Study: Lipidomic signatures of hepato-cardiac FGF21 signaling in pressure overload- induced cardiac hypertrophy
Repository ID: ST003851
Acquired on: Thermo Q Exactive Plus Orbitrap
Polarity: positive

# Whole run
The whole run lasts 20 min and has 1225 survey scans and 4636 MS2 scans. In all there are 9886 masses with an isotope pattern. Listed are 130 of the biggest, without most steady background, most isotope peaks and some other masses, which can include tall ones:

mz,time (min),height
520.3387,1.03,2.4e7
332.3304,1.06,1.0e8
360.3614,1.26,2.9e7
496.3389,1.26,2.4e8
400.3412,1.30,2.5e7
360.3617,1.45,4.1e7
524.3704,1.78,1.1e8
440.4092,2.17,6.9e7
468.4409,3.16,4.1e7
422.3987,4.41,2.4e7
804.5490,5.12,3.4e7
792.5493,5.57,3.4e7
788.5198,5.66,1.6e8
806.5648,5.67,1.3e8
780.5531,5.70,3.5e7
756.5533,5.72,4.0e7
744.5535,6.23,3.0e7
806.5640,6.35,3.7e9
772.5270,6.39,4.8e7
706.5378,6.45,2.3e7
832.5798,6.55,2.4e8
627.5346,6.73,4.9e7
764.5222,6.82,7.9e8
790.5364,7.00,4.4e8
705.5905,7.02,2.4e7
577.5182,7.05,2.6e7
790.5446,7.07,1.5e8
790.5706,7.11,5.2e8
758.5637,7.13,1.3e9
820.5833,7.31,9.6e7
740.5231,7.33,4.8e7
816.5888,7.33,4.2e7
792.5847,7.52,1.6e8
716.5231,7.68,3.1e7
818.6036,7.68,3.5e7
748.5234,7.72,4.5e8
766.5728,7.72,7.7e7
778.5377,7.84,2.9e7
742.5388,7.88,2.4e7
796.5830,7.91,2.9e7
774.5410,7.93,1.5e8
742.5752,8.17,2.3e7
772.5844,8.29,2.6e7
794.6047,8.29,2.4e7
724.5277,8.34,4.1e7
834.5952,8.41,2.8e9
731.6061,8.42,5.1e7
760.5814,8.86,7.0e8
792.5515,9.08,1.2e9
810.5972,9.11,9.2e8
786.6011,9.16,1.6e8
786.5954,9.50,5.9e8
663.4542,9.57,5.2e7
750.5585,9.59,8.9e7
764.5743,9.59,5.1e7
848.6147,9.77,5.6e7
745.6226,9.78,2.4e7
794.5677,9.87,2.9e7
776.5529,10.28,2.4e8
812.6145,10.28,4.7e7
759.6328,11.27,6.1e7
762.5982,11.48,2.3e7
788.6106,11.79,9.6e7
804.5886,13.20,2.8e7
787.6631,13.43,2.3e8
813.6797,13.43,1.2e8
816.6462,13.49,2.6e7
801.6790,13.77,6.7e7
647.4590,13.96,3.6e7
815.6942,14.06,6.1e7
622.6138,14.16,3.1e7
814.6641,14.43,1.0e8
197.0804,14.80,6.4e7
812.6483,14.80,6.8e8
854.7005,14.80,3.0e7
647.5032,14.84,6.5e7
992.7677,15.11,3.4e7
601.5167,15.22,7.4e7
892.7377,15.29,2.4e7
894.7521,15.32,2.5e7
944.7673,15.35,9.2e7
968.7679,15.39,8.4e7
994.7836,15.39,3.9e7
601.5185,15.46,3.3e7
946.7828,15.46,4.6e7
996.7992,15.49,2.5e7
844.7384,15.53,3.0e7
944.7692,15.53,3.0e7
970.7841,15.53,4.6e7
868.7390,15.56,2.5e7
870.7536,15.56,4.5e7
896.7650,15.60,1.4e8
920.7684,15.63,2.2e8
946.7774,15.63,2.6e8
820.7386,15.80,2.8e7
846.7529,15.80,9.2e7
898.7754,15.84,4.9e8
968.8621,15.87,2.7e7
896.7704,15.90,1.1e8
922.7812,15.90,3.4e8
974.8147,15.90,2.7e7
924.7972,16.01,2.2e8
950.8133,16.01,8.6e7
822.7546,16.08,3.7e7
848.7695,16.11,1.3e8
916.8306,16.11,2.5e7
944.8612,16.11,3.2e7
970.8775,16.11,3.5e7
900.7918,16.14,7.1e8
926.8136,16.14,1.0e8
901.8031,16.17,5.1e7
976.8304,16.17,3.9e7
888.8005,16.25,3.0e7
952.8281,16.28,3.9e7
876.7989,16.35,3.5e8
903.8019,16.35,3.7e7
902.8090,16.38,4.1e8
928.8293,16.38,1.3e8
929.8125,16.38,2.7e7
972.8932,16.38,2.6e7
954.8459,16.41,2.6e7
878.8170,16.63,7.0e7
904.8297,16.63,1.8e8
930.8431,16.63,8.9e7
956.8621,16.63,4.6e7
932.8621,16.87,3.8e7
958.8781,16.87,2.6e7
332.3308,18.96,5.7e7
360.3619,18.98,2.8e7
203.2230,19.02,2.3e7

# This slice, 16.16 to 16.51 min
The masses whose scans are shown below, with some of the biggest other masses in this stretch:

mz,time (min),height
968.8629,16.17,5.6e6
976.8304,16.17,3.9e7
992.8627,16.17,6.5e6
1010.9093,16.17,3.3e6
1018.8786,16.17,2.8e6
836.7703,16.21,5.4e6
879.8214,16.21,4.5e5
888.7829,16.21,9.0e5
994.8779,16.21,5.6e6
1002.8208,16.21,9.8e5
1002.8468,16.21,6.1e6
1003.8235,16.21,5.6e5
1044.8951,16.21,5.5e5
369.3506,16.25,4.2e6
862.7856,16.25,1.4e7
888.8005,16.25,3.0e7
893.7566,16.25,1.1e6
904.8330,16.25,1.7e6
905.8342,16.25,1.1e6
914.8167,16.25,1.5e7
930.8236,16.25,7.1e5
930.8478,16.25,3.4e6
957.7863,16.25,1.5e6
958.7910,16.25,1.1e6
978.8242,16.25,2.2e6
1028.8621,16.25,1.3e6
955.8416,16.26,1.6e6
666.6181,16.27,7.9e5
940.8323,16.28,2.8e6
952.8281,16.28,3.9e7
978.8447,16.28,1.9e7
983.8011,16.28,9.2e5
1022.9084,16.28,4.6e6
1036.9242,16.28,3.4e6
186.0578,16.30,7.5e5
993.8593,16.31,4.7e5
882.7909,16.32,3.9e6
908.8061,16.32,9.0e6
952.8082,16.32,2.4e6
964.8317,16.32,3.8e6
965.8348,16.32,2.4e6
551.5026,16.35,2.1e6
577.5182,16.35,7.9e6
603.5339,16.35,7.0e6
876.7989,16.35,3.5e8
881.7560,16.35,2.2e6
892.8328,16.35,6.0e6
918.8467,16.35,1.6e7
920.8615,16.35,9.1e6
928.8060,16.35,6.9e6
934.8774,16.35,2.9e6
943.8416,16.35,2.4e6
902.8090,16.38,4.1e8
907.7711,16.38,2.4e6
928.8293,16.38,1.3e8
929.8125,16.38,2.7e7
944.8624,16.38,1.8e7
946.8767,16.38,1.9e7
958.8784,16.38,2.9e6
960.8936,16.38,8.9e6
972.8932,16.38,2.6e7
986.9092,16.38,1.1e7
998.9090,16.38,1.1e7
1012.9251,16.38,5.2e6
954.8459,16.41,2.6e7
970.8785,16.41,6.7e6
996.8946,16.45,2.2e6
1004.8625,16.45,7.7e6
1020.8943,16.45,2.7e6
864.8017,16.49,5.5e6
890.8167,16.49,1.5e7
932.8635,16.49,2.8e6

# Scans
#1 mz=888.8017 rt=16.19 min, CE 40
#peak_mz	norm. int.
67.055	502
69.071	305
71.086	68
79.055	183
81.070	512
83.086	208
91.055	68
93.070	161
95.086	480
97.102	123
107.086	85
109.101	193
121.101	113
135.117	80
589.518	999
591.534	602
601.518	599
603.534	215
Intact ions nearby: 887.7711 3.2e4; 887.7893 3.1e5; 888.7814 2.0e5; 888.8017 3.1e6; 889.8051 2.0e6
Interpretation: Lipid: TG 53:3 (C56H102O6, [M+NH4]+).
Fragment ions:
- 603.534 = C39H71O4+
- 601.518 = C39H69O4+
- 591.534 = C38H71O4+
- 589.518 = C38H69O4+
- 135.117 = C10H15+
- 121.101 = C9H13+
- 109.101 = C8H13+
- 107.086 = C8H11+
- 97.102 = C7H13+
- 95.086 = C7H11+
- 93.070 = C7H9+
- 91.055 = C7H7+
- 83.086 = C6H11+
- 81.070 = C6H9+
- 79.055 = C6H7+
- 71.086 = C5H11+
- 69.071 = C5H9+
- 67.055 = C5H7+

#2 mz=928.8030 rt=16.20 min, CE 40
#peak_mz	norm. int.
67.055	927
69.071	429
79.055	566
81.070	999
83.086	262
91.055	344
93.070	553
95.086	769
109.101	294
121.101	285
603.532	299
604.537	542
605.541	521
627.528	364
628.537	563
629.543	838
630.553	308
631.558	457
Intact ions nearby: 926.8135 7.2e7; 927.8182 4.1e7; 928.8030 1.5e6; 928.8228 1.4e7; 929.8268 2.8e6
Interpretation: By mass alone: 121.101 C9H13+, 109.101 C8H13+, 95.086 C7H11+, 93.070 C7H9+, 91.055 C7H7+, 83.086 C6H11+, 81.070 C6H9+, 79.055 C6H7+, 69.071 C5H9+, 67.055 C5H7+. Formula: undetermined. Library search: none. The spectrum may be mixed.

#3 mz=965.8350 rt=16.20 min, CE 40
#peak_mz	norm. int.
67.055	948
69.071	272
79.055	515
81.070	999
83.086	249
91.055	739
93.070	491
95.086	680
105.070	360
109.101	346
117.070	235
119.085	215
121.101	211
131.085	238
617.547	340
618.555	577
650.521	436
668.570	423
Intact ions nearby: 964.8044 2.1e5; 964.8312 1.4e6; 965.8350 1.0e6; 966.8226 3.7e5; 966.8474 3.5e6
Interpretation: Best ion formula, uncertain: C62H110NO6+.

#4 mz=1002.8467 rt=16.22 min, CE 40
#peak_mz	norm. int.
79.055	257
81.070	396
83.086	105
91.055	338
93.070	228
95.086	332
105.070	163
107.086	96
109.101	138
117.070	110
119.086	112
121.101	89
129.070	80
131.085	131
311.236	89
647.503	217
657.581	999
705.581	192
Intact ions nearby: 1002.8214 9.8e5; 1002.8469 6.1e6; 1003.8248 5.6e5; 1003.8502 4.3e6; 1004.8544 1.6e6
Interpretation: Lipid: TG 62:9 (C65H108O6, [M+NH4]+). Sum composition; the individual chains are not resolved.
Fragment ions:
- 705.581 = C47H77O4+
- 657.581 = C43H77O4+
- 647.503 = C43H67O4+
- 311.236 = C22H31O+
- 131.085 = C10H11+
- 129.070 = C10H9+
- 121.101 = C9H13+
- 119.086 = C9H11+
- 117.070 = C9H9+
- 109.101 = C8H13+
- 107.086 = C8H11+
- 105.070 = C8H9+
- 95.086 = C7H11+
- 93.070 = C7H9+
- 91.055 = C7H7+
- 83.086 = C6H11+
- 81.070 = C6H9+
- 79.055 = C6H7+

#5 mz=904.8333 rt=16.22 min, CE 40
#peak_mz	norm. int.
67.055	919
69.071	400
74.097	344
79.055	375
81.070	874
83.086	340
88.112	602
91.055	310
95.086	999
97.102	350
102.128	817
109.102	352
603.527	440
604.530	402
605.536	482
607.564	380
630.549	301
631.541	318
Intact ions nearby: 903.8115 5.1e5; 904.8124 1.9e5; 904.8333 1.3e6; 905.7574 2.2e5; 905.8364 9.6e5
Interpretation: Best ion formula, uncertain: C57H110NO6+. (p = 0.77).
Fragment ions:
- 605.536 = C38H71NO4+•
- 604.530 = C38H70NO4+
- 603.527 = C38H69NO4+•
- 109.102 = C8H13+
- 97.102 = C7H13+
- 95.086 = C7H11+
- 91.055 = C7H7+
- 83.086 = C6H11+
- 81.070 = C6H9+
- 79.055 = C6H7+
- 69.071 = C5H9+
- 67.055 = C5H7+

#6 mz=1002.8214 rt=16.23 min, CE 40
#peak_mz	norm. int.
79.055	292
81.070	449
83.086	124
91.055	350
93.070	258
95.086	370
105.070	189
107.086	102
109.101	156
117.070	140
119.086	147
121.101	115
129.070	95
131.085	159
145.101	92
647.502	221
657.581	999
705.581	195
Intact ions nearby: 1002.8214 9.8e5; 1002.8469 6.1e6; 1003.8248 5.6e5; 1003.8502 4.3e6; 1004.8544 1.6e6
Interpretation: By mass alone: 145.101 C11H13+, 131.085 C10H11+, 129.070 C10H9+, 121.101 C9H13+, 119.086 C9H11+, 117.070 C9H9+, 109.101 C8H13+, 107.086 C8H11+, 105.070 C8H9+, 95.086 C7H11+, 93.070 C7H9+, 91.055 C7H7+, 83.086 C6H11+, 81.070 C6H9+, 79.055 C6H7+. Formula: undetermined. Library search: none. The spectrum may be mixed.

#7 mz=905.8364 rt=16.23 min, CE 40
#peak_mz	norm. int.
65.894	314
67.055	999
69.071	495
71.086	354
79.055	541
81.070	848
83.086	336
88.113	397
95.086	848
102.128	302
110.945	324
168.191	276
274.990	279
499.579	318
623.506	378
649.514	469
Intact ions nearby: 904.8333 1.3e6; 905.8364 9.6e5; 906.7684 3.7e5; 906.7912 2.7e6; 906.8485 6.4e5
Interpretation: Best ion formula, uncertain: C57H110NO6+. What was isolated is the M+1 isotope of that ion. (p = 0.76)

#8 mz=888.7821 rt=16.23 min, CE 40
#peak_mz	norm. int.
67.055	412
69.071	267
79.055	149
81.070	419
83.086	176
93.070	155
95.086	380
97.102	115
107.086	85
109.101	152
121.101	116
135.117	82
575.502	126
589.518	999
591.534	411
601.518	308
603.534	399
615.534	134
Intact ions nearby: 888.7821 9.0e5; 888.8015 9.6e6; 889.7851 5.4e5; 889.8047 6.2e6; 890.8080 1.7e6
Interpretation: By mass alone: 135.117 C10H15+, 121.101 C9H13+, 109.101 C8H13+, 107.086 C8H11+, 97.102 C7H13+, 95.086 C7H11+, 93.070 C7H9+, 83.086 C6H11+, 81.070 C6H9+, 79.055 C6H7+, 69.071 C5H9+, 67.055 C5H7+. Formula: undetermined. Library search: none. The spectrum may be mixed.

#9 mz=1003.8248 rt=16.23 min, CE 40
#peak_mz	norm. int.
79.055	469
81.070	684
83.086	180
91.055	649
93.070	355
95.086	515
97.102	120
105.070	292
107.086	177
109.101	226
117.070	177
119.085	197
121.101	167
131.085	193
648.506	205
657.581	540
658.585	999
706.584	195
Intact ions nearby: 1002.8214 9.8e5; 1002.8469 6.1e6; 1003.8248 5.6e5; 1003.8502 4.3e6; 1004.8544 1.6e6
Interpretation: By mass alone: 131.085 C10H11+, 121.101 C9H13+, 119.085 C9H11+, 117.070 C9H9+, 109.101 C8H13+, 107.086 C8H11+, 105.070 C8H9+, 97.102 C7H13+, 95.086 C7H11+, 93.070 C7H9+, 91.055 C7H7+, 83.086 C6H11+, 81.070 C6H9+, 79.055 C6H7+. Formula: undetermined. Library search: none. The spectrum may be mixed.

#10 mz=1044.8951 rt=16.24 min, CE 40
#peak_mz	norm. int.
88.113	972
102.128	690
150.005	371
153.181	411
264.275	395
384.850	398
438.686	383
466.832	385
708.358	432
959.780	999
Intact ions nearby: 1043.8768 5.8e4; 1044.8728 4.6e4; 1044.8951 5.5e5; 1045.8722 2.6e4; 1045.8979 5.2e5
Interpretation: Best ion formula, uncertain: C68H118NO6+. Much of the strong signal is not assigned to this ion.

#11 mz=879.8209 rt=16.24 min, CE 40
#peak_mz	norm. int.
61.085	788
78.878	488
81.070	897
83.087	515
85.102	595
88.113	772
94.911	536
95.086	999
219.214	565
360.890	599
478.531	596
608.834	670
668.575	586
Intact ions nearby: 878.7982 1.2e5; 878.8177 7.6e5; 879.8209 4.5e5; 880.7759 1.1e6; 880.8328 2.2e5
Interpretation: Ion formula C55H108NO6+; adduct and structure open. What was isolated is the M+1 isotope of that ion.

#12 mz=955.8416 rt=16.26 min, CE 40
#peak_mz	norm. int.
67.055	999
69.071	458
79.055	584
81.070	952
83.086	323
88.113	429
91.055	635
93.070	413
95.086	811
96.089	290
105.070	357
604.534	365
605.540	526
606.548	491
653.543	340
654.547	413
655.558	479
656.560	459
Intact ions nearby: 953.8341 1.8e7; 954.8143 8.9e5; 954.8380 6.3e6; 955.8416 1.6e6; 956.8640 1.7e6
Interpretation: Ion formula C60H111N2O6+; adduct and structure open. Another ion of the same compound would help confirm this. (p = 0.94).
Fragment ions:
- 656.560 = C42H74NO4+
- 655.558 = C42H73NO4+•
- 654.547 = C42H72NO4+
- 653.543 = C42H71NO4+•
- 606.548 = C38H72NO4+
- 605.540 = C38H71NO4+•
- 604.534 = C38H70NO4+
- 105.070 = C8H9+
- 95.086 = C7H11+
- 93.070 = C7H9+
- 91.055 = C7H7+
- 88.113 = C5H14N+
- 83.086 = C6H11+
- 81.070 = C6H9+
- 79.055 = C6H7+
- 69.071 = C5H9+
- 67.055 = C5H7+

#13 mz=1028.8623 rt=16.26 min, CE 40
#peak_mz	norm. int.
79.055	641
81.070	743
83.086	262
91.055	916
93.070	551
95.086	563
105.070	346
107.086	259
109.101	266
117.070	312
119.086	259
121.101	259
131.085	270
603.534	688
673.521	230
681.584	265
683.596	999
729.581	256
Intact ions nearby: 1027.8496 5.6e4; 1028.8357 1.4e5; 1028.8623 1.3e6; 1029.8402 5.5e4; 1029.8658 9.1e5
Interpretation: Ion formula C67H114NO6+; adduct and structure open. (p = 0.92).
Fragment ions:
- 729.581 = C49H77O4+
- 683.596 = C45H79O4+
- 681.584 = C45H77O4+
- 673.521 = C45H69O4+
- 603.534 = C39H71O4+
- 131.085 = C10H11+
- 121.101 = C9H13+
- 119.086 = C9H11+
- 117.070 = C9H9+
- 109.101 = C8H13+
- 107.086 = C8H11+
- 105.070 = C8H9+
- 95.086 = C7H11+
- 93.070 = C7H9+
- 91.055 = C7H7+
- 83.086 = C6H11+
- 81.070 = C6H9+
- 79.055 = C6H7+

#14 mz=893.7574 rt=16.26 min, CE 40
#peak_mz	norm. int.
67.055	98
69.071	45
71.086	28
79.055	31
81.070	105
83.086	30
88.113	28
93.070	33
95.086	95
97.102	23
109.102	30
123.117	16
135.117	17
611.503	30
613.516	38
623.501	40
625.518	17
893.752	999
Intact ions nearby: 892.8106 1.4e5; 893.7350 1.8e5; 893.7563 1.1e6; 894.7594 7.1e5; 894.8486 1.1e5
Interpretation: Comes out with scan 1, and together they fit one molecule, C56H102O6, as [M+NH4]+ there and [M+Na]+ here. Going by this scan only: By mass alone: 135.117 C10H15+, 123.117 C9H15+, 109.102 C8H13+, 97.102 C7H13+, 95.086 C7H11+, 93.070 C7H9+, 88.113 C5H14N+, 83.086 C6H11+, 81.070 C6H9+, 79.055 C6H7+, 71.086 C5H11+, 69.071 C5H9+, 67.055 C5H7+. Formula: undetermined. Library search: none.

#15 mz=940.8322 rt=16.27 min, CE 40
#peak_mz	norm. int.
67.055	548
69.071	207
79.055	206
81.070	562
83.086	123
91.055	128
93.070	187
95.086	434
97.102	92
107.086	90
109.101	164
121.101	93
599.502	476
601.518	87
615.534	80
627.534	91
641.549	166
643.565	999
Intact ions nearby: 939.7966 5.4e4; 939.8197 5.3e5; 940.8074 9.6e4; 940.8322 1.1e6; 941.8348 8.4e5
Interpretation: Level 3: TG 57:5 | C60H106O6 | [M+NH4]+.
Fragment ions:
- 643.565 = C42H75O4+
- 641.549 = C42H73O4+
- 627.534 = C41H71O4+
- 615.534 = C40H71O4+
- 601.518 = C39H69O4+
- 599.502 = C39H67O4+
- 121.101 = C9H13+
- 109.101 = C8H13+
- 107.086 = C8H11+
- 97.102 = C7H13+
- 95.086 = C7H11+
- 93.070 = C7H9+
- 91.055 = C7H7+
- 83.086 = C6H11+
- 81.070 = C6H9+
- 79.055 = C6H7+
- 69.071 = C5H9+
- 67.055 = C5H7+

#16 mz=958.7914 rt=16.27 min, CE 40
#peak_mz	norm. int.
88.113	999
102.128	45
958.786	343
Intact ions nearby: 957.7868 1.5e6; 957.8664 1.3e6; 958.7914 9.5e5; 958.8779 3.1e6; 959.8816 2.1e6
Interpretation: Best ion formula, uncertain: C61H106NaO6+. What was isolated is the M+1 isotope of that ion. The spectrum may be mixed.

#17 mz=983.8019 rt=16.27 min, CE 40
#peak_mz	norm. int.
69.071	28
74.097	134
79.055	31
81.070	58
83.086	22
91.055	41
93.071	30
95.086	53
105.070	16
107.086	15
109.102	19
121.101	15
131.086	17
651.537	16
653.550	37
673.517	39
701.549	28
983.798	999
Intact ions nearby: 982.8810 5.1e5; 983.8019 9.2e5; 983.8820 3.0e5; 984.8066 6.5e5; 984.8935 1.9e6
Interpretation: By mass alone: 131.086 C10H11+, 121.101 C9H13+, 109.102 C8H13+, 107.086 C8H11+, 105.070 C8H9+, 95.086 C7H11+, 93.071 C7H9+, 91.055 C7H7+, 83.086 C6H11+, 81.070 C6H9+, 79.055 C6H7+, 74.097 C4H12N+, 69.071 C5H9+. Formula: undetermined. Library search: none.

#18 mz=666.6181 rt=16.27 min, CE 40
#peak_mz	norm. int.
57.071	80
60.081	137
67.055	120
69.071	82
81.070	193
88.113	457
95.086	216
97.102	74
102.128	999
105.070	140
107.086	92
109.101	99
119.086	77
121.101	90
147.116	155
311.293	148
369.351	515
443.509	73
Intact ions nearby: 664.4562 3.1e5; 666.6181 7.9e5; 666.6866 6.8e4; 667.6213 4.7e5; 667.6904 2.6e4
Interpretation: Ion formula C45H80NO2+; adduct and structure open. (p = 0.99). Likely class: Steroids and steroid derivatives.
Fragment ions:
- 369.351 = C27H45+
- 147.116 = C11H15+
- 121.101 = C9H13+
- 119.086 = C9H11+
- 109.101 = C8H13+
- 107.086 = C8H11+
- 105.070 = C8H9+
- 97.102 = C7H13+
- 95.086 = C7H11+
- 81.070 = C6H9+
- 69.071 = C5H9+
- 67.055 = C5H7+
- 57.071 = C4H9+

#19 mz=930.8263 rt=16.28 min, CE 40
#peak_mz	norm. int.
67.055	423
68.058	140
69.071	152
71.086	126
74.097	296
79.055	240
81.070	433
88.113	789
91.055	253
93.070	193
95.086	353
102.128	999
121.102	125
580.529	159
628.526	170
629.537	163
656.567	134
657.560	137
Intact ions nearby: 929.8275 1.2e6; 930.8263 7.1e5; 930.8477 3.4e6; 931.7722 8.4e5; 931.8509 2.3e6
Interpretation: Best ion formula, uncertain: C59H110NO6+. What was isolated is the M+2 isotope of that ion. (p = 0.54) The spectrum may be mixed.

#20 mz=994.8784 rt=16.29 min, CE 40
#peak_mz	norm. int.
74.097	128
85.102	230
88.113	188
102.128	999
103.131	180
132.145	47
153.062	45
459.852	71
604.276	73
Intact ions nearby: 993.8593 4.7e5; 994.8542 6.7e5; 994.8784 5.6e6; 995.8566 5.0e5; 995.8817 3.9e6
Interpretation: Best ion formula, uncertain: C64H116NO6+. (p = 0.76).
Fragment ions:
- 85.102 = C6H13+

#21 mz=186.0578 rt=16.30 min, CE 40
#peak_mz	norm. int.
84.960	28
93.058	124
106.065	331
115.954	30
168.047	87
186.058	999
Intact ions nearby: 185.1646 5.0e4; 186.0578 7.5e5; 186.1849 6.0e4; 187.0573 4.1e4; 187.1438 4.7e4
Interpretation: Best ion formula, uncertain: C8H12NO2S+. (p = 0.62).
Fragment ions:
- 186.058 = precursor
- 168.047 = C8H10NOS+ (loss of H2O)
- 106.065 = C7H8N+ (loss of CH4O2S)
- 93.058 = C6H7N+•

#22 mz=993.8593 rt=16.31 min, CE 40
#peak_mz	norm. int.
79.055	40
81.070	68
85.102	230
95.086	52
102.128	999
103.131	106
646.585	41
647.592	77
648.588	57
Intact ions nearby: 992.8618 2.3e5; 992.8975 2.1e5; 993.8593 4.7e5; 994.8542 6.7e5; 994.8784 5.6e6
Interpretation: Best ion formula, uncertain: C64H114NO6+. What was isolated is the M+1 isotope of that ion. (p = 0.63)

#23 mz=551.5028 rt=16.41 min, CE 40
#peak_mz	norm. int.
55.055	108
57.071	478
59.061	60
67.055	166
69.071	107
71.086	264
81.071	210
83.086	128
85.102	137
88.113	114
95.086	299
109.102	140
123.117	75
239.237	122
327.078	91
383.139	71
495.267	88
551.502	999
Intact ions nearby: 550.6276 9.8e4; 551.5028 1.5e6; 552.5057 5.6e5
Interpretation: Best ion formula, uncertain: C35H67O4+.
Fragment ions:
- 551.502 = precursor
- 239.237 = C16H31O+
- 123.117 = C9H15+
- 109.102 = C8H13+
- 95.086 = C7H11+
- 85.102 = C6H13+
- 83.086 = C6H11+
- 81.071 = C6H9+
- 71.086 = C5H11+
- 69.071 = C5H9+
- 67.055 = C5H7+
- 57.071 = C4H9+
- 55.055 = C4H7+

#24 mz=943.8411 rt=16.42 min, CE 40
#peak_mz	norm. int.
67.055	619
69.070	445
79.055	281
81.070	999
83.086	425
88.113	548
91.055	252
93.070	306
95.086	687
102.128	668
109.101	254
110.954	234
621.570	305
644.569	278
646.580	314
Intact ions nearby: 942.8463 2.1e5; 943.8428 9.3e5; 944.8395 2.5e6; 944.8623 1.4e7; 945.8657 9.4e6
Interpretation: By mass alone: 109.101 C8H13+, 102.128 C6H16N+, 95.086 C7H11+, 93.070 C7H9+, 91.055 C7H7+, 88.113 C5H14N+, 83.086 C6H11+, 81.070 C6H9+, 79.055 C6H7+, 69.070 C5H9+, 67.055 C5H7+. Formula: undetermined. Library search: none.

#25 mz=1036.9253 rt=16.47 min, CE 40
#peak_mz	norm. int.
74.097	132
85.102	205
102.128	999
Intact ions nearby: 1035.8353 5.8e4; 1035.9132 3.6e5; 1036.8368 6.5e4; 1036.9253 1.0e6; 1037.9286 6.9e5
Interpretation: Best ion formula, uncertain: C65H123NNaO6+. Another ion of the same compound would help confirm this. (p = 0.62).
Fragment ions:
- 102.128 = C6H16N+
- 85.102 = C6H13+
- 74.097 = C4H12N+

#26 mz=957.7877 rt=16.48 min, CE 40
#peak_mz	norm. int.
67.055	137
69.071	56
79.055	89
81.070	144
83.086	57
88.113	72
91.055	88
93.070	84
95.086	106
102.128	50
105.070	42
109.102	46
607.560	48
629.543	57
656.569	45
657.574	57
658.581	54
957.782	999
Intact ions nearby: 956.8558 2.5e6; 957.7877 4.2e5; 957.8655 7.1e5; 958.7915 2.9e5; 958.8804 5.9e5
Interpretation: By mass alone: 109.102 C8H13+, 105.070 C8H9+, 102.128 C6H16N+, 95.086 C7H11+, 93.070 C7H9+, 91.055 C7H7+, 88.113 C5H14N+, 83.086 C6H11+, 81.070 C6H9+, 79.055 C6H7+, 69.071 C5H9+, 67.055 C5H7+. Formula: undetermined. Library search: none. The spectrum may be mixed.

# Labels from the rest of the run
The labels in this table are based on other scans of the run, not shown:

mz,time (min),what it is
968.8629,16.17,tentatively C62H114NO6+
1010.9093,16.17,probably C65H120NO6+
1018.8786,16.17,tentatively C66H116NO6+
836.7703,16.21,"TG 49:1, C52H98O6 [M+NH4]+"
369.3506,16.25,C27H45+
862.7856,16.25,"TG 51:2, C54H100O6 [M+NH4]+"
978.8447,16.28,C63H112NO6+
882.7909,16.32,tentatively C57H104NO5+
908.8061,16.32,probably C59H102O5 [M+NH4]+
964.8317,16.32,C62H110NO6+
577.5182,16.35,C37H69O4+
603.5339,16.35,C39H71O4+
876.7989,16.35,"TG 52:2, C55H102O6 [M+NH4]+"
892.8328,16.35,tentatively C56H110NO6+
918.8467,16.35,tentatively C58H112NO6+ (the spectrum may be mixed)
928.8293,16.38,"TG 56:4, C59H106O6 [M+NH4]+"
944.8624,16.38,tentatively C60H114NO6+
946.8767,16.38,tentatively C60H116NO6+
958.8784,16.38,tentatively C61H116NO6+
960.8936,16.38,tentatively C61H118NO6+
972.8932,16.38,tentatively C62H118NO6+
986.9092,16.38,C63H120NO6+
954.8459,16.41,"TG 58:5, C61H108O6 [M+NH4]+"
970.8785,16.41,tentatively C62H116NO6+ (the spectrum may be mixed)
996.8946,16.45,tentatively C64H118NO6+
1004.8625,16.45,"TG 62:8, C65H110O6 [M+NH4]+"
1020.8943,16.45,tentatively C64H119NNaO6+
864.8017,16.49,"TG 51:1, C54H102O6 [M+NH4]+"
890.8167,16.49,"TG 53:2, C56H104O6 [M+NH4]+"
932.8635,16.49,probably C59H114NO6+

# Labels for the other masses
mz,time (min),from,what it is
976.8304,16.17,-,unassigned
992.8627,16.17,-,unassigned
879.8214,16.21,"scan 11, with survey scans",probably an isotope peak of 878.8177
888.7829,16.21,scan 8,unassigned
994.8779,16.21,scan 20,tentatively C64H116NO6+
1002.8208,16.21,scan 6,unassigned
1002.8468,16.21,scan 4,"TG 62:9, C65H108O6 [M+NH4]+"
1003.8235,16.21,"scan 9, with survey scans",probably an isotope peak of 1002.8208
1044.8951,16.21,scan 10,tentatively C68H118NO6+ (the spectrum may be mixed)
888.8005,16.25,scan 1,"TG 53:3, C56H102O6 [M+NH4]+"
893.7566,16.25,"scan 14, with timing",probably [M+Na]+ of the molecule that gives 888.8005 (TG 53:3)
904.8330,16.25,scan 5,tentatively C57H110NO6+
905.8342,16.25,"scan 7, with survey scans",probably an isotope peak of 904.8330
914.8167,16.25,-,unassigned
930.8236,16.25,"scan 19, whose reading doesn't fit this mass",unassigned
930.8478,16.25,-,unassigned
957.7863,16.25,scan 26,unassigned
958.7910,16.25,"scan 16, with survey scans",probably an isotope peak of 957.7863
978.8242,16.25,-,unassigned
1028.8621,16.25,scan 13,C67H114NO6+
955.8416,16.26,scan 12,probably C60H111N2O6+
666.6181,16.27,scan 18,C45H80NO2+
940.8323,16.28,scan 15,"TG 57:5, C60H106O6 [M+NH4]+"
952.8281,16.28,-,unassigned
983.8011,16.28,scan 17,unassigned
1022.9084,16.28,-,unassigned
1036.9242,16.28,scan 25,tentatively C65H123NNaO6+
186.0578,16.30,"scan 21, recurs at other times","tentatively C8H12NO2S+ (perhaps background, or a peak's tail)"
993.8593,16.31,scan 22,perhaps an isotope peak of C64H114NO6+
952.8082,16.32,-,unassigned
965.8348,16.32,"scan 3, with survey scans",probably an isotope peak of 964.8317
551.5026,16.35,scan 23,tentatively C35H67O4+
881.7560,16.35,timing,probably [M+Na]+ of the molecule that gives 876.7989 (TG 52:2)
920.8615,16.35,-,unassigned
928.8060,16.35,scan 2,unassigned
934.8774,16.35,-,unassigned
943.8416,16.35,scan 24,unassigned
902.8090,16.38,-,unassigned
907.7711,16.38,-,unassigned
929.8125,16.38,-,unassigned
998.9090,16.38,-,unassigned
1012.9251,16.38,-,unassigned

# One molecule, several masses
- At 16.25 min, 2 masses probably come from one molecule, TG 53:3 (C56H102O6): 888.8005 [M+NH4]+ and 893.7566 [M+Na]+.
- At 16.35 min, 2 masses probably come from one molecule, TG 52:2 (C55H102O6): 876.7989 [M+NH4]+ and 881.7560 [M+Na]+.